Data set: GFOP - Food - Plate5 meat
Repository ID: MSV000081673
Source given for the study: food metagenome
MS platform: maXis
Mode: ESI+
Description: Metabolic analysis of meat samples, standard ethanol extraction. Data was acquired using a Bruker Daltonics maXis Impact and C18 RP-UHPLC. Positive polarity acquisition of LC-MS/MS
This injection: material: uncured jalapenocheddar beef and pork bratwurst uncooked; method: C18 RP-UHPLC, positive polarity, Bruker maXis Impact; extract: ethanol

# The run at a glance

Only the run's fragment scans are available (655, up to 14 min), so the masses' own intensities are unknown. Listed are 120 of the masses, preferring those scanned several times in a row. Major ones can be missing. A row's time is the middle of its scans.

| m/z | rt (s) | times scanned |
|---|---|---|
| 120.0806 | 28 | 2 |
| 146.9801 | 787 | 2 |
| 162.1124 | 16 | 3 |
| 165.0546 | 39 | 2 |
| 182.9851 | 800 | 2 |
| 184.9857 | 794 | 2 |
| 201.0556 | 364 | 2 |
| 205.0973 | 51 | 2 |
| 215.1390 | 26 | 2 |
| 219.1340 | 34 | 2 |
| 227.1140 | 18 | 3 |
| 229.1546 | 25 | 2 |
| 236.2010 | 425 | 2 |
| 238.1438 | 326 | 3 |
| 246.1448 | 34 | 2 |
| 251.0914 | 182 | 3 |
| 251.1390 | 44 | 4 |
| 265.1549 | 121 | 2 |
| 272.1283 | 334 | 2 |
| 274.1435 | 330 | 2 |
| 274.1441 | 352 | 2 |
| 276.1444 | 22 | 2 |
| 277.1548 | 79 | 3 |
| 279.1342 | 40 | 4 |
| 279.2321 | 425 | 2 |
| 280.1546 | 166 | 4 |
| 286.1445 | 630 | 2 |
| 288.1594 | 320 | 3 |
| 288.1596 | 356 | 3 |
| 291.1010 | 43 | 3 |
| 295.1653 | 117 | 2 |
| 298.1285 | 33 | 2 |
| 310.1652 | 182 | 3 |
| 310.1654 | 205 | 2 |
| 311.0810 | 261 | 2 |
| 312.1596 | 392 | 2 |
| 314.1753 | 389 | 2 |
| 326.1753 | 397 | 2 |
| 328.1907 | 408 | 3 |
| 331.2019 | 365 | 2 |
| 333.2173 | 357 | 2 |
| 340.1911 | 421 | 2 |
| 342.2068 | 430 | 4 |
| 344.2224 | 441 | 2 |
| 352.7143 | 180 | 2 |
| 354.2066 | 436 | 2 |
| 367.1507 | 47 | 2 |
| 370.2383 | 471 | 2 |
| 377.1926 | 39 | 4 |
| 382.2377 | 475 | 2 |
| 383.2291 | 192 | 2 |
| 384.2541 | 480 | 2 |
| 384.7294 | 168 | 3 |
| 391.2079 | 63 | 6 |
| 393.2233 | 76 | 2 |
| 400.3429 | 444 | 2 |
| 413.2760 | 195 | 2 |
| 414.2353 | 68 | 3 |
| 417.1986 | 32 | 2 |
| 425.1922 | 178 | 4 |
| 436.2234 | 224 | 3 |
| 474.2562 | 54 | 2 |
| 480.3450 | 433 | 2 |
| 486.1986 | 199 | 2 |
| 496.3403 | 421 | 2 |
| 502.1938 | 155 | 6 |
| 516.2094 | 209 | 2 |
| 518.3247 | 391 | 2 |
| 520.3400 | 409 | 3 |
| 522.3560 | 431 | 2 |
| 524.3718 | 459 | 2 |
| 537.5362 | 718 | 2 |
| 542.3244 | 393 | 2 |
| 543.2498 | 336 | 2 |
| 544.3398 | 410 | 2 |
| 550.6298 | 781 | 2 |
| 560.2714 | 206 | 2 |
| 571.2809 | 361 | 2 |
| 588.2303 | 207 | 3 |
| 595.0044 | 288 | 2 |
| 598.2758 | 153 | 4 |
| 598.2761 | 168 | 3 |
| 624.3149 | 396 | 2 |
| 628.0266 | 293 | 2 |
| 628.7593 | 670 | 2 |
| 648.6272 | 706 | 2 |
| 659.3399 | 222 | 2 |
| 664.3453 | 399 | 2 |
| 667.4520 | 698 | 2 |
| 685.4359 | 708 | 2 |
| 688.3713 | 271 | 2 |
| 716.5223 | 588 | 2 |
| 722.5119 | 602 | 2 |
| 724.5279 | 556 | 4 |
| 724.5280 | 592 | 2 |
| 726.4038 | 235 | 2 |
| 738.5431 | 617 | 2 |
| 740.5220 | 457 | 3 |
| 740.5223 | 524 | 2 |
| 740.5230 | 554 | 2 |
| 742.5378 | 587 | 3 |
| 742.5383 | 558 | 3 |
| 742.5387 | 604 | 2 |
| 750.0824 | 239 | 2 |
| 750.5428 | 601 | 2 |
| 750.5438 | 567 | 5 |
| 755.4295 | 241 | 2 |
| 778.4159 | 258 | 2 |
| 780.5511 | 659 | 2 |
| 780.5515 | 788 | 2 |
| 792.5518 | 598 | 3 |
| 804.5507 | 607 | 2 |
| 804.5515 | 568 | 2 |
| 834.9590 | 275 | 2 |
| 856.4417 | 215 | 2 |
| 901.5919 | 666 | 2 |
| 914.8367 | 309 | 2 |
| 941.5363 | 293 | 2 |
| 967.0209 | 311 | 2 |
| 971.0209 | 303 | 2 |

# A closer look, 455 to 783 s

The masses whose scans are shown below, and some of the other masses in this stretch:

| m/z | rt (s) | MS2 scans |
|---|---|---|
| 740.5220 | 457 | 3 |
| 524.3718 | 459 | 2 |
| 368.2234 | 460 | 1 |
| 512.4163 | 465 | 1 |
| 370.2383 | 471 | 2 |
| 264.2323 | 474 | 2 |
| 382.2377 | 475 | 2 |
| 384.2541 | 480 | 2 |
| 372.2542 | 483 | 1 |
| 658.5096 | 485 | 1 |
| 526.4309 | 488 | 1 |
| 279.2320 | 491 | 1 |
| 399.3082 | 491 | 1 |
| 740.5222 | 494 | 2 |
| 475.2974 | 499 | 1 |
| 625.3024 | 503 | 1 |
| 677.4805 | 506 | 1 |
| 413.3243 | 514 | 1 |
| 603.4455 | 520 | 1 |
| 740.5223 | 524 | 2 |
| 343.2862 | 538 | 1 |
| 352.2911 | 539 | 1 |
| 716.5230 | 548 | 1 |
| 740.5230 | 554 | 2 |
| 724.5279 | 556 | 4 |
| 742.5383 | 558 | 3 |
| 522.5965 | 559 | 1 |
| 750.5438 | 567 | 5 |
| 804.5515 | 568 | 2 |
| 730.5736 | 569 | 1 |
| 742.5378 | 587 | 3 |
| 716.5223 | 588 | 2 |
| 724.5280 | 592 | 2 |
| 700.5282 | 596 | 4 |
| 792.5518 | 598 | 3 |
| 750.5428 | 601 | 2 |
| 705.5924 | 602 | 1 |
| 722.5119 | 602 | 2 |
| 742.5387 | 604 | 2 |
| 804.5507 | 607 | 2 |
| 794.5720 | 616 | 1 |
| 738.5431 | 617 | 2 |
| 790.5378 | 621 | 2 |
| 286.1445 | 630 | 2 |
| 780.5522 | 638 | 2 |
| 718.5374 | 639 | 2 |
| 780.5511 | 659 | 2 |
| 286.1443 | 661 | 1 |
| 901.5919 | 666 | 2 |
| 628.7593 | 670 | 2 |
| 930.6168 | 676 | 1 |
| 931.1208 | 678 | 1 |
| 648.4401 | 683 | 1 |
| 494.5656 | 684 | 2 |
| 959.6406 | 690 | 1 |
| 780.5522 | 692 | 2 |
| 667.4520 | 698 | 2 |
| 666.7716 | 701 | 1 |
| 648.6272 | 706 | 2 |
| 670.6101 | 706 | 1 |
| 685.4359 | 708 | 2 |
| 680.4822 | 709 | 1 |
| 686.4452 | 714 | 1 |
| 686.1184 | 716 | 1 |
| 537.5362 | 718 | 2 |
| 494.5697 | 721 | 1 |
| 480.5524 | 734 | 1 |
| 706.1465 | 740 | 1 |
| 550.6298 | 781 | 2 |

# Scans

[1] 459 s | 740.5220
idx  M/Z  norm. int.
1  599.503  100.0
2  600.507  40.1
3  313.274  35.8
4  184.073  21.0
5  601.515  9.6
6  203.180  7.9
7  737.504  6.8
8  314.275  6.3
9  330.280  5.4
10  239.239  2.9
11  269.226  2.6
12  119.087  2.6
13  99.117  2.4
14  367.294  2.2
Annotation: The ion is C41H75NO8P+.
Annotated peaks: 184.073 C5H15NO4P+; 203.180 C15H23+; 313.274 C19H37O3+; 330.280 C22H36NO+; 599.503 C39H67O4+ loss of C2H8NO4P

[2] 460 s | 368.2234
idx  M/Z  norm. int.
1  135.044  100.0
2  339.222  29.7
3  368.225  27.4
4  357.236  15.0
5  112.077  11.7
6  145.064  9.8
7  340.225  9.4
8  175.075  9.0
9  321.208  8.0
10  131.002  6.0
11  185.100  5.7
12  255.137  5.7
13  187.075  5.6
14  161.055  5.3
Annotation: The ion is C23H30NO3+. Class: Benzodioxoles. This scan alone may not settle the call.
Annotated peaks: 135.044 C8H7O2+; 145.064 C10H9O+; 175.075 C11H11O2+ loss of C12H19NO; 187.075 C12H11O2+ loss of C11H19NO; 368.225 C23H30NO3+ (precursor)

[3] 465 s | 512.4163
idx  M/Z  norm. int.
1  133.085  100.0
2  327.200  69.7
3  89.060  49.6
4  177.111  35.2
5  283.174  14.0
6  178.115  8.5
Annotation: C26H58NO8+; most likely C26H54O8 as [M+NH4]+. No structure assigned. Class: Organooxygen compounds.
Annotated peaks: 89.060 C4H9O2+; 133.085 C6H13O3+; 177.111 C8H17O4+; 283.174 C12H27O7+

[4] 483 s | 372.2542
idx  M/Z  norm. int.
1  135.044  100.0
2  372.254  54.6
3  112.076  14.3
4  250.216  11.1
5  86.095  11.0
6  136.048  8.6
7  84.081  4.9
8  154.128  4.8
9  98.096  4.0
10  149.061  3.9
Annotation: C23H34NO3+; most likely C23H33NO3 as [M+H]+. No structure assigned. Class: Benzodioxoles.
Annotated peaks: 84.081 C5H10N+; 112.076 C6H10NO+; 135.044 C8H7O2+; 250.216 C16H28NO+ loss of C7H6O2; 372.254 C23H34NO3+ (precursor)
Ranked candidates for C23H33NO3 [M+H]+: 11-(1,3-benzodioxol-5-yl)-1-piperidin-1-ylundec-10-en-1-one, O=C(CCCCCCCCC=Cc1ccc2c(c1)OCO2)N1CCCCC1 (in silico) 22%; not listed 78%

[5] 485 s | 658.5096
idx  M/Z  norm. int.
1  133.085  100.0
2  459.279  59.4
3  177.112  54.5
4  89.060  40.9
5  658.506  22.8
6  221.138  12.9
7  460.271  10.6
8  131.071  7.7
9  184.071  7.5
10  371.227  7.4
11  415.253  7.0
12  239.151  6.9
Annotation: C33H72NO11+; most likely C33H68O11 as [M+NH4]+. No structure assigned. Class: Organooxygen compounds.
Annotated peaks: 89.060 C4H9O2+; 133.085 C6H13O3+; 177.112 C8H17O4+; 221.138 C10H21O5+; 371.227 C16H35O9+; 415.253 C18H39O10+; 459.279 C20H43O11+ loss of C13H29N; 658.506 C33H72NO11+ (precursor)
Ranked candidates for C33H68O11 [M+NH4]+: CCCCCCCCCCCC(C)OCCOCCOCCOCCOCCOCCOCCOCCOCCOCCO 13%; C13-Alcohol-10-ethoxylate, CCCCCCCCCCCCCOCCOCCOCCOCCOCCOCCOCCOCCOCCOCCO 11%; not listed 76%

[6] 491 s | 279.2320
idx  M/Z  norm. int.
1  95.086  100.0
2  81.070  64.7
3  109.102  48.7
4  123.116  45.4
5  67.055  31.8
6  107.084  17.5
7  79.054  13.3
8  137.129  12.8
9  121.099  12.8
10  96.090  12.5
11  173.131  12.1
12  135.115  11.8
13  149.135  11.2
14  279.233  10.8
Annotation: Likely the lipid FA 18:3 (C18H30O2, [M+H]+).
Annotated peaks: 67.055 C5H7+; 79.054 C6H7+; 81.070 C6H9+ loss of C12H22O2; 95.086 C7H11+ loss of C11H20O2; 107.084 C8H11+ loss of C10H20O2; 109.102 C8H13+ loss of C10H18O2; 123.116 C9H15+ loss of C9H16O2; 279.233 C18H31O2+ (precursor)

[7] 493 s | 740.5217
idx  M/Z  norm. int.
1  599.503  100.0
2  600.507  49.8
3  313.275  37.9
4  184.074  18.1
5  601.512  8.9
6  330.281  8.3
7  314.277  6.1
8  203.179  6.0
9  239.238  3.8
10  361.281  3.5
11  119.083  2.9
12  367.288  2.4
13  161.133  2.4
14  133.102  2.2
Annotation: The ion is C41H75NO8P+. Class: Glycerophospholipids.
Annotated peaks: 184.074 C5H15NO4P+; 203.179 C15H23+; 599.503 C39H67O4+ loss of C2H8NO4P

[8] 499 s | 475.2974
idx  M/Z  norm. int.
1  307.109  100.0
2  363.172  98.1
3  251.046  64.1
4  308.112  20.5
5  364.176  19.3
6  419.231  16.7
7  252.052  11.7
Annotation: C28H44O4P+; most likely C28H43O4P as [M+H]+. No structure assigned. Class: Organic phosphoric acids and derivatives.
Annotated peaks: 251.046 C12H12O4P+; 307.109 C16H20O4P+ loss of C12H24; 363.172 C20H28O4P+ loss of C8H16

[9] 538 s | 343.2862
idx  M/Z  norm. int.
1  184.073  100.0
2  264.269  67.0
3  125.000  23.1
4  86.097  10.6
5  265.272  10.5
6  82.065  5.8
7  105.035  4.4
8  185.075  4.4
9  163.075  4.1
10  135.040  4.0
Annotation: By mass alone: 86.097 C5H12N+, 82.065 C5H8N+.

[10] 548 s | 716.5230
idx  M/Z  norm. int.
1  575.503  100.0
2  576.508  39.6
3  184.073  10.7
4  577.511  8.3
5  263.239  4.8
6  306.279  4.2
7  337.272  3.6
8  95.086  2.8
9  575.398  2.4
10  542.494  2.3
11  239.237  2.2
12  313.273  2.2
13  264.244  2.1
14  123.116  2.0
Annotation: The ion is C39H75NO8P+. Class: Glycerophospholipids.
Annotated peaks: 184.073 C5H15NO4P+; 306.279 C20H36NO+; 575.503 C37H67O4+ loss of C2H8NO4P

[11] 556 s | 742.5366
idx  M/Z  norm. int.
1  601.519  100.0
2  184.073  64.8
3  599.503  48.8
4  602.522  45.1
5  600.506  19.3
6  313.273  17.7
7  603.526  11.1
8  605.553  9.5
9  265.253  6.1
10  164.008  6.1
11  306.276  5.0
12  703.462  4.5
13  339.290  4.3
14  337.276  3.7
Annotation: The ion is C41H77NO8P+. Class: Glycerophospholipids.
Annotated peaks: 184.073 C5H15NO4P+; 313.273 C19H37O3+; 339.290 C21H39O3+; 599.503 C39H67O4+; 601.519 C39H69O4+ loss of C2H8NO4P

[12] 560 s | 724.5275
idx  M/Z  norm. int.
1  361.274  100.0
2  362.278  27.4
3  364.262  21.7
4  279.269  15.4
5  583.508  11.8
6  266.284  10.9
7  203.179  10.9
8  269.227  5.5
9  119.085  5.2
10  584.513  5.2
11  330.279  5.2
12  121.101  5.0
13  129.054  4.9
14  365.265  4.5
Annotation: A weak lead: PE O-36:5, C41H74NO7P, [M+H]+.
Annotated peaks: 119.085 C9H11+; 121.101 C9H13+; 129.054 C6H9O3+; 203.179 C15H23+; 266.284 C18H36N+; 269.227 C20H29+; 279.269 C19H35O+; 330.279 C22H36NO+; 361.274 C23H37O3+; 364.262 C18H39NO4P+; 583.508 C39H67O3+ loss of C2H8NO4P

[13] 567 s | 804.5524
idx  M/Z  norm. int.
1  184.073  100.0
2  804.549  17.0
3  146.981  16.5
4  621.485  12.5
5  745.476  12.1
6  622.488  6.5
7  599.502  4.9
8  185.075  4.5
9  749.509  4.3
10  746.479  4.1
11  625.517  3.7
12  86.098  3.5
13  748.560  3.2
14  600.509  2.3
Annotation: [M+H]+ of PC 38:7, C46H78NO8P.
Annotated peaks: 184.073 C5H15NO4P+; 599.502 C39H67O4+; 621.485 C34H70O7P+ loss of C12H9NO; 749.509 C43H74O8P+ loss of C3H5N; 804.549 C46H79NO8P+ (precursor)

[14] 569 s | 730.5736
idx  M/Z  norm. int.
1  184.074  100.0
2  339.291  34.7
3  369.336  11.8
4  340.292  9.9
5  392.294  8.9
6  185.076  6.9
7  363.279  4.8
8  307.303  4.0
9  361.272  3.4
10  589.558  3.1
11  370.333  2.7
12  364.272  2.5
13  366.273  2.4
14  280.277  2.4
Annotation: The ion is C41H81NO7P+.
Annotated peaks: 184.074 C5H15NO4P+; 339.291 C24H37N+•; 369.336 C23H45O3+; 392.294 C27H38NO+

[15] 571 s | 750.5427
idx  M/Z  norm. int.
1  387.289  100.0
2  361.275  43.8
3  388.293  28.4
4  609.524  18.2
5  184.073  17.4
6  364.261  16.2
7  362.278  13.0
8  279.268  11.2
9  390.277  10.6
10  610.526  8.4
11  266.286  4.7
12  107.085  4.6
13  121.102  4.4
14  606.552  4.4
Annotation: The ion is C43H77NO7P+.
Annotated peaks: 107.085 C8H11+; 121.102 C9H13+; 184.073 C5H15NO4P+; 279.268 C19H35O+; 361.275 C23H37O3+; 364.261 C18H39NO4P+; 387.289 C25H39O3+; 390.277 C20H41NO4P+; 609.524 C41H69O3+ loss of C2H8NO4P

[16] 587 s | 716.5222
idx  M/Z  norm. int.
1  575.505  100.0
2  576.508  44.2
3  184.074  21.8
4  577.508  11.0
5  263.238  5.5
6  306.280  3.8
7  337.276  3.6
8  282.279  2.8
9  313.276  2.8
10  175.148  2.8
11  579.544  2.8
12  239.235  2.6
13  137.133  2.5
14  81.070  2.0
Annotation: The ion is C39H75NO8P+. Class: Glycerophospholipids.
Annotated peaks: 184.074 C5H15NO4P+

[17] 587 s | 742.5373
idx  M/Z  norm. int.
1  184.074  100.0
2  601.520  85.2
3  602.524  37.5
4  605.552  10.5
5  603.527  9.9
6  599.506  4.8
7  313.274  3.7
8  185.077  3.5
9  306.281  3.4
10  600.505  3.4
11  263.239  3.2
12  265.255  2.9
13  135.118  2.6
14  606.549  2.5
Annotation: The ion is C41H77NO8P+.
Annotated peaks: 184.074 C5H15NO4P+; 601.520 C39H69O4+ loss of C2H8NO4P; 605.552 C39H73O4+ loss of C2H4NO4P

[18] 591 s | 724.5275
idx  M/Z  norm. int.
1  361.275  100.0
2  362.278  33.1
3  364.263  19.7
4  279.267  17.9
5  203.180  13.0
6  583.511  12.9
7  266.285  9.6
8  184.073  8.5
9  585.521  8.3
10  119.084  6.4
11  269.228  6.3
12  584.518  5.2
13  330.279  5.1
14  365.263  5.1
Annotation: The ion is C41H75NO7P+. Class: Glycerophospholipids.
Annotated peaks: 184.073 C5H15NO4P+; 203.180 C15H23+; 330.279 C22H36NO+; 361.275 C23H37O3+; 364.263 C25H34NO+; 584.518 C35H71NO3P+ loss of C6H4O4

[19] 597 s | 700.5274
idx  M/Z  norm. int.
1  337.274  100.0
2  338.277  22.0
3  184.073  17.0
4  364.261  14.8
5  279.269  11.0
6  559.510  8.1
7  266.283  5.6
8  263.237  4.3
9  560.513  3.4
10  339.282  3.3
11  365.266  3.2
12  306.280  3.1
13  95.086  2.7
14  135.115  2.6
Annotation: The ion is C39H75NO7P+.
Annotated peaks: 184.073 C5H15NO4P+; 263.237 C18H31O+; 266.283 C18H36N+; 337.274 C21H37O3+; 364.261 C18H39NO4P+; 559.510 C37H67O3+ loss of C2H8NO4P

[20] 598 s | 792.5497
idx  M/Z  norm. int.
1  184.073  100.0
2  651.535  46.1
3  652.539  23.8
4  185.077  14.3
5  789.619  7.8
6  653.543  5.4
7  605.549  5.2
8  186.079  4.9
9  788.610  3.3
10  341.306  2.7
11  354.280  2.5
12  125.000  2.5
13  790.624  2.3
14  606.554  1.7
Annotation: The ion is C45H79NO8P+. Class: Glycerophospholipids.
Annotated peaks: 184.073 C5H15NO4P+; 605.549 C39H73O4+ loss of C6H6NO4P; 651.535 C43H71O4+ loss of C2H8NO4P

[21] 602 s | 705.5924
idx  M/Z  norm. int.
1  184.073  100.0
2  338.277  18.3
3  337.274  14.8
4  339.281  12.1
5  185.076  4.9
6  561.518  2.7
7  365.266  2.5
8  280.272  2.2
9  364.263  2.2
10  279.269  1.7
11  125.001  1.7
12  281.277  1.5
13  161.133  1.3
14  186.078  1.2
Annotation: Lipid: SM 34:0;O2 (C39H81N2O6P, [M+H]+).
Annotated peaks: 184.073 C5H15NO4P+; 337.274 C21H37O3+

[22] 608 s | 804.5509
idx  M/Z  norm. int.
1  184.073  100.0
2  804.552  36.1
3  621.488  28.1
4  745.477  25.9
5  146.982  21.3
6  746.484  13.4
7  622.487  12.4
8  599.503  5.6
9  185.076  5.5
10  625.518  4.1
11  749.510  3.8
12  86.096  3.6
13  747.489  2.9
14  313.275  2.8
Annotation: The ion is C44H80NNaO8P+. Class: Glycerophospholipids.
Annotated peaks: 146.982 C2H5NaO4P+; 599.503 C39H67O4+; 621.488 C41H65O4+; 745.477 C41H71NaO8P+ loss of C3H9N; 746.484 C41H72NaO8P+•; 804.552 C44H80NNaO8P+ (precursor)

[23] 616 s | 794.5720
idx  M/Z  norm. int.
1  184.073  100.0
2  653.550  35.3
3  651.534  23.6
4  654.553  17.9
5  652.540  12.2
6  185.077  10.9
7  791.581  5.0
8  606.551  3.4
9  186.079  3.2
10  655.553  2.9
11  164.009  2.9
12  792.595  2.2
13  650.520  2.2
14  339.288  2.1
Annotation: The ion is C45H81NO8P+. Class: Glycerophospholipids.
Annotated peaks: 184.073 C5H15NO4P+; 651.534 C43H71O4+; 653.550 C43H73O4+ loss of C2H8NO4P

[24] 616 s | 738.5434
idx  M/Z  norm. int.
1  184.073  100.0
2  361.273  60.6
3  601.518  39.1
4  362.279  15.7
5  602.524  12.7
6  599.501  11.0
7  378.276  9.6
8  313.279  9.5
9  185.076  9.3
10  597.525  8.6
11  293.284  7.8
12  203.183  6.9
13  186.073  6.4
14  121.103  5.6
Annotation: The ion is C42H77NO7P+.
Annotated peaks: 184.073 C5H15NO4P+; 293.284 C20H37O+; 361.273 C23H37O3+; 378.276 C19H41NO4P+; 597.525 C40H69O3+ loss of C2H8NO4P; 601.518 C39H69O4+ loss of C3H8NO3P; 602.524 C39H70O4+•

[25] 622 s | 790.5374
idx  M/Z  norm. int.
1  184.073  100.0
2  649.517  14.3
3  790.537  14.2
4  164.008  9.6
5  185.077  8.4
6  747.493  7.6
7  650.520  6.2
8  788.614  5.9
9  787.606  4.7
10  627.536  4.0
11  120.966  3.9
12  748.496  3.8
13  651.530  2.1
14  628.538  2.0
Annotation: Ion formula probably C45H77NO8P+. This scan alone may not settle the call.
Annotated peaks: 184.073 C5H15NO4P+; 747.493 C43H72O8P+ loss of C2H5N; 790.537 C45H77NO8P+ (precursor)

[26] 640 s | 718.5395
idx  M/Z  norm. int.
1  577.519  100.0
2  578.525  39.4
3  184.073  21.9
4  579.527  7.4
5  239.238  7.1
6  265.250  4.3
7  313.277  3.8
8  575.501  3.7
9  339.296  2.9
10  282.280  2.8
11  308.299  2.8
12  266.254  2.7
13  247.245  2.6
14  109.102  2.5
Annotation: The ion is C39H77NO8P+. Class: Glycerophospholipids.
Annotated peaks: 184.073 C5H15NO4P+; 577.519 C37H69O4+ loss of C2H8NO4P

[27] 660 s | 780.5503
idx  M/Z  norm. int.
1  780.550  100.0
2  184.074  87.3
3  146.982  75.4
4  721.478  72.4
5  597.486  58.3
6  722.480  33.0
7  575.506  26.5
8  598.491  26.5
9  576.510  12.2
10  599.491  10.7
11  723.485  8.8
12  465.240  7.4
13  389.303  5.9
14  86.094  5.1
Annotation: The ion is C42H80NNaO8P+. Class: Glycerophospholipids.
Annotated peaks: 146.982 C2H5NaO4P+; 575.506 C40H65NO+•; 721.478 C39H71NaO8P+ loss of C3H9N; 780.550 C42H80NNaO8P+ (precursor)

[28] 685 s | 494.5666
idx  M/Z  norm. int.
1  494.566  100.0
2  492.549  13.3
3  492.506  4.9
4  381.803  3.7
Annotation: The ion is C34H72N+.

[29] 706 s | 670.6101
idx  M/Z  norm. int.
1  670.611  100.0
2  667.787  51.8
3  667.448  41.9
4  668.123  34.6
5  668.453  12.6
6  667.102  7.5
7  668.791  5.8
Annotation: The ion is C42H81NNaO3+. This ion alone may not settle the call. Much of the strong signal is not assigned to this ion.

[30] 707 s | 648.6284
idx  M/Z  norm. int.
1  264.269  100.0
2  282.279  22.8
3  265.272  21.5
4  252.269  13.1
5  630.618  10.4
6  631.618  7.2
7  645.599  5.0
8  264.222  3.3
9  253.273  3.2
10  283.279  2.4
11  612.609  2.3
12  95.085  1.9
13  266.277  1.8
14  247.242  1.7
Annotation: The fragments point to ceramide: Cer 18:1;O2/24:1, C42H81NO3, [M+H]+. Double-bond positions are not determined.
Annotated peaks: 252.269 C17H34N+; 264.269 C18H34N+; 282.279 C18H36NO+; 630.618 C42H80NO2+ loss of H2O

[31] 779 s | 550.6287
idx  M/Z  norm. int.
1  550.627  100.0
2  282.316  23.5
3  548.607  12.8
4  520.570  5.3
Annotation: The ion is C38H80N+. Class: Organonitrogen compounds.
Annotated peaks: 282.316 C19H40N+; 550.627 C38H80N+ (precursor)

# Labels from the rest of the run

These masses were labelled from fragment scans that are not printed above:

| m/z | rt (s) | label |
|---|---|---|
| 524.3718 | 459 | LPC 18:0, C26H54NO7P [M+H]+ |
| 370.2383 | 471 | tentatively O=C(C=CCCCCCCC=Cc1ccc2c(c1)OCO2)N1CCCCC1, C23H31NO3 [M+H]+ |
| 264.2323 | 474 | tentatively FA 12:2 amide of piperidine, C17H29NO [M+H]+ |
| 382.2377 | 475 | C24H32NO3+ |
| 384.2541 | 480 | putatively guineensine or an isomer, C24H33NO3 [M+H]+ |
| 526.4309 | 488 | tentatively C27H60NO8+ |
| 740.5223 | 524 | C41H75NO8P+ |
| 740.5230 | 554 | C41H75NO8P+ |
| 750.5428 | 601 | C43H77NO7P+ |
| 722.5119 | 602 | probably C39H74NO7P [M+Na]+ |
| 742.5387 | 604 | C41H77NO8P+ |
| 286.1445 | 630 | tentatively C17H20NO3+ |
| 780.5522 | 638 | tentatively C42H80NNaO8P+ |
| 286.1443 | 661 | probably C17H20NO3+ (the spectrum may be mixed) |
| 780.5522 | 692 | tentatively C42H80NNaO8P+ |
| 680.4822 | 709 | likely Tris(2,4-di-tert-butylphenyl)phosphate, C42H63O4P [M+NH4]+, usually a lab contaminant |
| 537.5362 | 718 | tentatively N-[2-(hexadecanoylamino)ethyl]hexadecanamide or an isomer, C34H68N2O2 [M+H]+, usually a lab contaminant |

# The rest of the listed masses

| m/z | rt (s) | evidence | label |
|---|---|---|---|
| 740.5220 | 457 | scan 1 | C41H75NO8P+ |
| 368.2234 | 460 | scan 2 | probably C23H30NO3+ |
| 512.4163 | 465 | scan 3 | probably C26H54O8 [M+NH4]+ |
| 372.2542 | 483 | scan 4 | probably C23H33NO3 [M+H]+ |
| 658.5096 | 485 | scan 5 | probably C33H68O11 [M+NH4]+ |
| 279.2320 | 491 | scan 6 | likely FA 18:3, C18H30O2 [M+H]+ |
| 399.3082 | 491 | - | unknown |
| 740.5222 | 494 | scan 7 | C41H75NO8P+ |
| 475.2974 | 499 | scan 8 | probably C28H43O4P [M+H]+ |
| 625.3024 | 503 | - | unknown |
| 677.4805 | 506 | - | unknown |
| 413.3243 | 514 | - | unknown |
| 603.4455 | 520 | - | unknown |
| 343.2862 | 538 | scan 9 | unknown |
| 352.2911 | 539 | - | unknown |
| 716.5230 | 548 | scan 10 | C39H75NO8P+ |
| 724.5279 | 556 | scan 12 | tentatively PE O-36:5, C41H74NO7P [M+H]+ |
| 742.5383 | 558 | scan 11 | C41H77NO8P+ |
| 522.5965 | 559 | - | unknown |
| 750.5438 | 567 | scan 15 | C43H77NO7P+ |
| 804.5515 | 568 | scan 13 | PC 38:7, C46H78NO8P [M+H]+ |
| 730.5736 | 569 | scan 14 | C41H81NO7P+ |
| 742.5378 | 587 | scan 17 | C41H77NO8P+ |
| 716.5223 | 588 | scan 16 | C39H75NO8P+ |
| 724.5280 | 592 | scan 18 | C41H75NO7P+ |
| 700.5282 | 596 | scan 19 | C39H75NO7P+ |
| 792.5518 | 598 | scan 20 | C45H79NO8P+ |
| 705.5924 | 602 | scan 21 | SM 34:0;O2, C39H81N2O6P [M+H]+ |
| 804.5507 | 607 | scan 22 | C44H80NNaO8P+ |
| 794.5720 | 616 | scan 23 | C45H81NO8P+ |
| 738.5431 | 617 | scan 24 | C42H77NO7P+ |
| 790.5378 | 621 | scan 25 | tentatively C45H77NO8P+ |
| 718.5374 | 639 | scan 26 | C39H77NO8P+ |
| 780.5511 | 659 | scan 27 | C42H80NNaO8P+ |
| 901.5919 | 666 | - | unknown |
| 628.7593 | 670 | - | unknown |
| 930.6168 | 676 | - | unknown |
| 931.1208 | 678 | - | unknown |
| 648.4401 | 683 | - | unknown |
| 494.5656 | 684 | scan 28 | probably C34H72N+ |
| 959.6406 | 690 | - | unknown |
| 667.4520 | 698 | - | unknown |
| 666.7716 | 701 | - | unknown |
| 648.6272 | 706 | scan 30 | Cer 18:1;O2/24:1, C42H81NO3 [M+H]+ |
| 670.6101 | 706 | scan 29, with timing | probably [M+Na]+ of the molecule that gives 648.6272 (Cer 18:1;O2/24:1) |
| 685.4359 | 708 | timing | probably [M+Na]+ of the molecule that gives 680.4822 (likely Tris(2,4-di-tert-butylphenyl)phosphate), usually a lab contaminant |
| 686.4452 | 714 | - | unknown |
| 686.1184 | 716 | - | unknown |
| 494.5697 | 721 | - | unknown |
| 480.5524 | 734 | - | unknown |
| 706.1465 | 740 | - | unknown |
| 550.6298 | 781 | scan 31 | C38H80N+ |

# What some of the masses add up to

- At 706 s, 2 masses probably come from one molecule, Cer 18:1;O2/24:1 (C42H81NO3): 648.6272 [M+H]+ and 670.6101 [M+Na]+.
- At 709 s, 2 masses probably come from one molecule, likely Tris(2,4-di-tert-butylphenyl)phosphate (C42H63O4P), usually a lab contaminant: 680.4822 [M+NH4]+ and 685.4359 [M+Na]+.